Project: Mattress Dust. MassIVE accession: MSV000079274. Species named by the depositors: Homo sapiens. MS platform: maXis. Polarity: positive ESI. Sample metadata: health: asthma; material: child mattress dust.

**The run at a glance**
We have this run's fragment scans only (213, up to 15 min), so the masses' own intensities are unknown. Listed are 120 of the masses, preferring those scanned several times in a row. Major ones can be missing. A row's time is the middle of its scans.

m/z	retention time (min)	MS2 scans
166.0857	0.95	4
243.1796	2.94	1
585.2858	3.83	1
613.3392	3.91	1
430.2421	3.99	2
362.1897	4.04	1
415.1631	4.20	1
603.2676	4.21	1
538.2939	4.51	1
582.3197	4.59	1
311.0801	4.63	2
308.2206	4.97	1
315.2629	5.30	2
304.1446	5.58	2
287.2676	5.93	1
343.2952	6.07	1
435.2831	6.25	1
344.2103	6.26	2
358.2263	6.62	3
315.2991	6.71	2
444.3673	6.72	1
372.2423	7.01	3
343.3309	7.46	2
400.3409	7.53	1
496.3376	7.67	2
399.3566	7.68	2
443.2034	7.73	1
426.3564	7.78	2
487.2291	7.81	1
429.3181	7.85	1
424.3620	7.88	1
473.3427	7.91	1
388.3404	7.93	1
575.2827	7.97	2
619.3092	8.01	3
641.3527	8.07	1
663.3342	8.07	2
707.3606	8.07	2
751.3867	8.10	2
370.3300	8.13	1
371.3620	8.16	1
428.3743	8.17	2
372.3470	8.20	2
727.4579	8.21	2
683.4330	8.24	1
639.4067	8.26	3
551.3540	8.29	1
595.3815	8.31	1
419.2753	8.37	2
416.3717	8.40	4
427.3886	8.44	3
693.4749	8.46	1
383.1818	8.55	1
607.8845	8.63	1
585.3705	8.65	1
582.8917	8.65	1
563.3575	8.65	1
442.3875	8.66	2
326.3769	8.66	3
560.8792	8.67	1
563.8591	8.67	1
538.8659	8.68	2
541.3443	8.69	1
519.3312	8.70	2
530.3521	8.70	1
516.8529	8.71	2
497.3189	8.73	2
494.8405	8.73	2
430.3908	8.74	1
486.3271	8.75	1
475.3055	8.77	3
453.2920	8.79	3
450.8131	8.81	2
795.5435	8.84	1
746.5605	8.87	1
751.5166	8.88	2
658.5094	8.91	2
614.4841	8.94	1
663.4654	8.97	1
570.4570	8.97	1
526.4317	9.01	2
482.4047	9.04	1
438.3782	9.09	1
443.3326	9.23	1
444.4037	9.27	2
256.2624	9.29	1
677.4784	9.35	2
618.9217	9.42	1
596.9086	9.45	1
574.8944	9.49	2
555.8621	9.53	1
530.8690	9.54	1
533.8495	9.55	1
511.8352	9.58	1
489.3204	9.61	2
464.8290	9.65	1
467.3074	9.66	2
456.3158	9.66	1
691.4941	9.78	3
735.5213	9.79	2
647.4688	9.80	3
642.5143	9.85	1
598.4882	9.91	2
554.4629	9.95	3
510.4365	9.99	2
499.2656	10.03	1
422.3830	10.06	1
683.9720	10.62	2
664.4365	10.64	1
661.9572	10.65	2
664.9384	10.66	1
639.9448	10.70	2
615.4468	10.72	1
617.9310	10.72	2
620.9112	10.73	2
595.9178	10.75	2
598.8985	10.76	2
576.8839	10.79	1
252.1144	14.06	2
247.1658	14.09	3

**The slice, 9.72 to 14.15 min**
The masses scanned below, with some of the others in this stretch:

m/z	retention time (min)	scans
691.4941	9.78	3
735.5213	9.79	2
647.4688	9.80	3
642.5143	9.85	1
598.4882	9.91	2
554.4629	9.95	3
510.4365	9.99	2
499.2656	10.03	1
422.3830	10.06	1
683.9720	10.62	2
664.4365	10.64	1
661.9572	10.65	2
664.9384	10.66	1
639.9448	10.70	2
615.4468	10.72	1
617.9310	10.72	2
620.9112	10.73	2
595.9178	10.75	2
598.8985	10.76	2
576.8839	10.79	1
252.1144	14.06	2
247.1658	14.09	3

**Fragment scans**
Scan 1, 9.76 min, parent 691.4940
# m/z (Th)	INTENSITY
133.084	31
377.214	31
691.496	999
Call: C35H72NaO11+; most likely C35H72O11 as [M+Na]+. No structure assigned. This ion alone may not settle the call.

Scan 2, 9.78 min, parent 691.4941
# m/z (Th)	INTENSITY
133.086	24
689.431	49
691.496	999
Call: Tentative composition C35H72NaO11+. This scan alone may not settle the call.

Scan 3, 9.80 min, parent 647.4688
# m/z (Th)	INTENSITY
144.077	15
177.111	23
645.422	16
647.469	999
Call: C33H68NaO10+; most likely C33H68O10 as [M+Na]+. No structure assigned. This scan alone may not settle the call.
Possible structures for C33H68O10 [M+Na]+ (probability):
CCCCCCCCCCCCCCCOCCOCCOCCOCCOCCOCCOCCOCCOCCO, p=0.17
CCCCCCCCCCCCOCC(C)OCC(C)OCC(C)OCCOCCOCCOCCOCCOCCO, p=0.07
CCCCCCCCCCCCCOCCOCCOCCOCCOCCOCCOCCOCCOCCOCC, p=0.06
none of these, p=0.70

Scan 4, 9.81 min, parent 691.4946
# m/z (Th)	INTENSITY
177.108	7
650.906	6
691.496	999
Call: Tentative composition C35H72NaO11+. This scan alone may not settle the call.

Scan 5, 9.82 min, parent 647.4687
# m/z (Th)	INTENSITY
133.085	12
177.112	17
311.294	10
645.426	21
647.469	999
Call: C33H68NaO10+; most likely C33H68O10 as [M+Na]+. No structure assigned. This scan alone may not settle the call.
Possible structures for C33H68O10 [M+Na]+ (probability):
CCCCCCCCCCCCCCCOCCOCCOCCOCCOCCOCCOCCOCCOCCO, p=0.17
CCCCCCCCCCCCOCC(C)OCC(C)OCC(C)OCCOCCOCCOCCOCCOCCO, p=0.07
CCCCCCCCCCCCCOCCOCCOCCOCCOCCOCCOCCOCCOCCOCC, p=0.06
none of these, p=0.70
Peaks:
133.085 C6H13O3+
311.294 C20H39O2+
647.469 precursor

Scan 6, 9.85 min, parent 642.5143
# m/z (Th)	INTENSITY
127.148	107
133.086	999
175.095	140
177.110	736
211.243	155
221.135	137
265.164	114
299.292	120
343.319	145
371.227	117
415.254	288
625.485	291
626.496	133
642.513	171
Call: Appears at about the same time as scan 3, and the two masses fit one molecule, C33H68O10, as [M+Na]+ there and [M+NH4]+ here. So this ion is probably C33H72NO10+.
Possible structures for C33H68O10 [M+NH4]+ (probability):
CCCCCCCCCCCCCCCOCCOCCOCCOCCOCCOCCOCCOCCOCCO, p=0.45
none of these, p=0.55
Peaks:
127.148 C9H19+
133.086 C6H13O3+
175.095 C8H15O4+
211.243 C15H31+
265.164 C12H25O6+
299.292 C19H39O2+
343.319 C21H43O3+
371.227 C16H35O9+
415.254 C18H39O10+
625.485 C33H69O10+ loss of NH3
642.513 precursor

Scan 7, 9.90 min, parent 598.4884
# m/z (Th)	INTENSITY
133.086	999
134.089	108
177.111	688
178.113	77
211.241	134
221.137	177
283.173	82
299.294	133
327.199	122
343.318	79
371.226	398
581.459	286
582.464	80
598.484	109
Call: Tentatively CCCCCCCCCCCCCCCOCCOCCOCCOCCOCCOCCOCCOCCO or a related isomer (C31H64O9, [M+NH4]+). Class: Organooxygen compounds.
Possible structures for C31H64O9 [M+NH4]+ (probability):
CCCCCCCCCCCCCCCOCCOCCOCCOCCOCCOCCOCCOCCO, p=0.41
none of these, p=0.59
Peaks:
211.241 C15H31+
283.173 C12H27O7+
299.294 C19H39O2+
371.226 C16H35O9+
581.459 C31H65O9+ loss of NH3
598.484 precursor

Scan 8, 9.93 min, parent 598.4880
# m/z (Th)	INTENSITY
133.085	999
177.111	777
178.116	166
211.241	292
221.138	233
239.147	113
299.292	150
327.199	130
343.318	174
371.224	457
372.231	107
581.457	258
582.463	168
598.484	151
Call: Tentatively CCCCCCCCCCCCCCCOCCOCCOCCOCCOCCOCCOCCOCCO or a related isomer (C31H64O9, [M+NH4]+). Class: Organooxygen compounds.
Possible structures for C31H64O9 [M+NH4]+ (probability):
CCCCCCCCCCCCCCCOCCOCCOCCOCCOCCOCCOCCOCCO, p=0.41
none of these, p=0.59
Peaks:
211.241 C15H31+
239.147 C10H23O6+
299.292 C19H39O2+
371.224 C16H35O9+
581.457 C31H65O9+ loss of NH3
582.463 C30H64NO9+ loss of CH4
598.484 precursor

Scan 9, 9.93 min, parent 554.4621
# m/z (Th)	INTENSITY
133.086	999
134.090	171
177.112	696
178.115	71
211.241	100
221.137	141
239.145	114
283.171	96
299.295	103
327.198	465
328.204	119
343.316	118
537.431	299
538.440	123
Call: Tentatively CCCCCCCCCCCCCCCOCCOCCOCCOCCOCCOCCOCCO or a related isomer (C29H60O8, [M+NH4]+). Class: Organooxygen compounds.
Peaks:
211.241 C15H31+
299.295 C19H39O2+
327.198 C14H31O8+
537.431 C29H61O8+ loss of NH3

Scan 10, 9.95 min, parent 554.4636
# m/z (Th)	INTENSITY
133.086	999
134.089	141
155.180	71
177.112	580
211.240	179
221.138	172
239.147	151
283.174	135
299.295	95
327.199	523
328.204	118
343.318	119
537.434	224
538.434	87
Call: Tentatively CCCCCCCCCCCCCCCOCCOCCOCCOCCOCCOCCOCCO or a related isomer (C29H60O8, [M+NH4]+). Class: Organooxygen compounds.
Peaks:
155.180 C11H23+
211.240 C15H31+
239.147 C10H23O6+
283.174 C12H27O7+
299.295 C19H39O2+
327.199 C14H31O8+
537.434 C29H61O8+ loss of NH3

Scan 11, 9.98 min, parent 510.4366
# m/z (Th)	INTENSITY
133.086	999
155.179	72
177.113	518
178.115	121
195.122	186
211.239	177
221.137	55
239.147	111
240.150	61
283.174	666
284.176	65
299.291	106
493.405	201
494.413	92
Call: C27H60NO7+; most likely C27H56O7 as [M+NH4]+. No structure assigned. Class: Organooxygen compounds.
Possible structures for C27H56O7 [M+NH4]+ (probability):
CCCCCCCCCCCCCCCOCCOCCOCCOCCOCCOCCO, p=0.45
none of these, p=0.55
Peaks:
155.179 C11H23+
195.122 C8H19O5+
239.147 C10H23O6+
283.174 C12H27O7+
493.405 C27H57O7+ loss of NH3

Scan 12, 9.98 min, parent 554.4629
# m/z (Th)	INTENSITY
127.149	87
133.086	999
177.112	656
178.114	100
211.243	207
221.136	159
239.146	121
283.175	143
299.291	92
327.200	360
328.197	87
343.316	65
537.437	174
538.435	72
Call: Tentatively CCCCCCCCCCCCCCCOCCOCCOCCOCCOCCOCCOCCO or a related isomer (C29H60O8, [M+NH4]+). Class: Organooxygen compounds.
Peaks:
127.149 C9H19+
211.243 C15H31+
239.146 C10H23O6+
283.175 C12H27O7+
299.291 C19H39O2+
327.200 C14H31O8+
328.197 C13H30NO8+
537.437 C29H61O8+ loss of NH3
538.435 C28H60NO8+ loss of CH4

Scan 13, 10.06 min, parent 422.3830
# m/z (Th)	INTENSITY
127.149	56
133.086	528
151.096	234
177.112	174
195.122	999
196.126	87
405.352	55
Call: Tentatively 2-[2-[2-(2-pentadecoxyethoxy)ethoxy]ethoxy]ethanol, CCCCCCCCCCCCCCCOCCOCCOCCOCCO or a related isomer (C23H48O5, [M+NH4]+). Class: Organooxygen compounds.
Peaks:
127.149 C9H19+
151.096 C6H15O4+
195.122 C8H19O5+

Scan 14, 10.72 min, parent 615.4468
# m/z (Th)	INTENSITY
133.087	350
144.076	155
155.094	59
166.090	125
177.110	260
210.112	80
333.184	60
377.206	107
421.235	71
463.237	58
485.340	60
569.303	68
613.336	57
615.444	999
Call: Composition C32H64NaO9+; not identified further. This ion alone may not settle the call.

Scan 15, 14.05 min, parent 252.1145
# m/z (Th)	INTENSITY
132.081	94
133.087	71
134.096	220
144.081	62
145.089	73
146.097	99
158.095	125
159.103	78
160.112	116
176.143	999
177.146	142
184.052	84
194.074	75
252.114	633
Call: Tentative formulas, best first: C14H19ClNO+ 0.41.

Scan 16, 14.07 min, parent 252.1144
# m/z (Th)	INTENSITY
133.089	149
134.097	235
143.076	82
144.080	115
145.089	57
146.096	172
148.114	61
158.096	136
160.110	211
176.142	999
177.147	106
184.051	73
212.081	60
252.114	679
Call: Tentative formulas, best first: C14H19ClNO+ 0.35.

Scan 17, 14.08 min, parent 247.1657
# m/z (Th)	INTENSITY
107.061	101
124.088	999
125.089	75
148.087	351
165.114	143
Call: Tentative composition C12H19N6+.
Peaks:
107.061 C6H7N2+
124.088 C6H10N3+
148.087 C8H10N3+ loss of C4H9N3
165.114 C8H13N4+ loss of C4H6N2

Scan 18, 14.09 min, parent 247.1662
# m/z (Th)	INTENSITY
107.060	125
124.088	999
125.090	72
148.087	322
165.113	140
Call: Tentative composition C12H19N6+.
Peaks:
107.060 C6H7N2+
124.088 C6H10N3+
148.087 C8H10N3+ loss of C4H9N3
165.113 C8H13N4+ loss of C4H6N2

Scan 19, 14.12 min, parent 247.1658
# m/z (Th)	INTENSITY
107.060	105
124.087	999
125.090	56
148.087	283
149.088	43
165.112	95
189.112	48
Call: Tentative composition C12H19N6+.
Peaks:
107.060 C6H7N2+
124.087 C6H10N3+
148.087 C8H10N3+ loss of C4H9N3
165.112 C8H13N4+ loss of C4H6N2
189.112 C10H13N4+ loss of C2H6N2

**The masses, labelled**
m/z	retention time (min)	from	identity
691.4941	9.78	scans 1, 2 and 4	probably C35H72O11 [M+Na]+
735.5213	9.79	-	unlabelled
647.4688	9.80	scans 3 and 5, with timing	probably [M+Na]+ of the molecule that gives 642.5143 (C33H68O10)
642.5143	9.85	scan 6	probably C33H68O10 [M+NH4]+
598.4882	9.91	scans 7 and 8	tentatively CCCCCCCCCCCCCCCOCCOCCOCCOCCOCCOCCOCCOCCO or an isomer, C31H64O9 [M+NH4]+, usually a lab contaminant
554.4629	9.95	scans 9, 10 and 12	tentatively CCCCCCCCCCCCCCCOCCOCCOCCOCCOCCOCCOCCO or an isomer, C29H60O8 [M+NH4]+, usually a lab contaminant
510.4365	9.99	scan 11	probably C27H56O7 [M+NH4]+
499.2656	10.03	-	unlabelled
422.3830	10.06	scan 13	tentatively 2-[2-[2-(2-pentadecoxyethoxy)ethoxy]ethoxy]ethanol or an isomer, C23H48O5 [M+NH4]+, usually a lab contaminant
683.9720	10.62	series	probably a PEG-type polymer or detergent, one of a series with steps of C2H4O
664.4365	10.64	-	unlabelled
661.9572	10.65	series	probably a PEG-type polymer or detergent, one of a series with steps of C2H4O
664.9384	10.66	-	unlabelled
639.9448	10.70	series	probably a PEG-type polymer or detergent, one of a series with steps of C2H4O
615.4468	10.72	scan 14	probably C32H64NaO9+
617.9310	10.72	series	probably a PEG-type polymer or detergent, one of a series with steps of C2H4O
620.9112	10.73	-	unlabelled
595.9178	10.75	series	probably a PEG-type polymer or detergent, one of a series with steps of C2H4O
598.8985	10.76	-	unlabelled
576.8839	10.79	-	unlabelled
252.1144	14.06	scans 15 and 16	unlabelled
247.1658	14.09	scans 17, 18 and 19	tentatively C12H19N6+

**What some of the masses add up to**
- At 9.85 min, 2 masses probably come from one molecule, C33H68O10: 642.5143 [M+NH4]+ and 647.4688 [M+Na]+.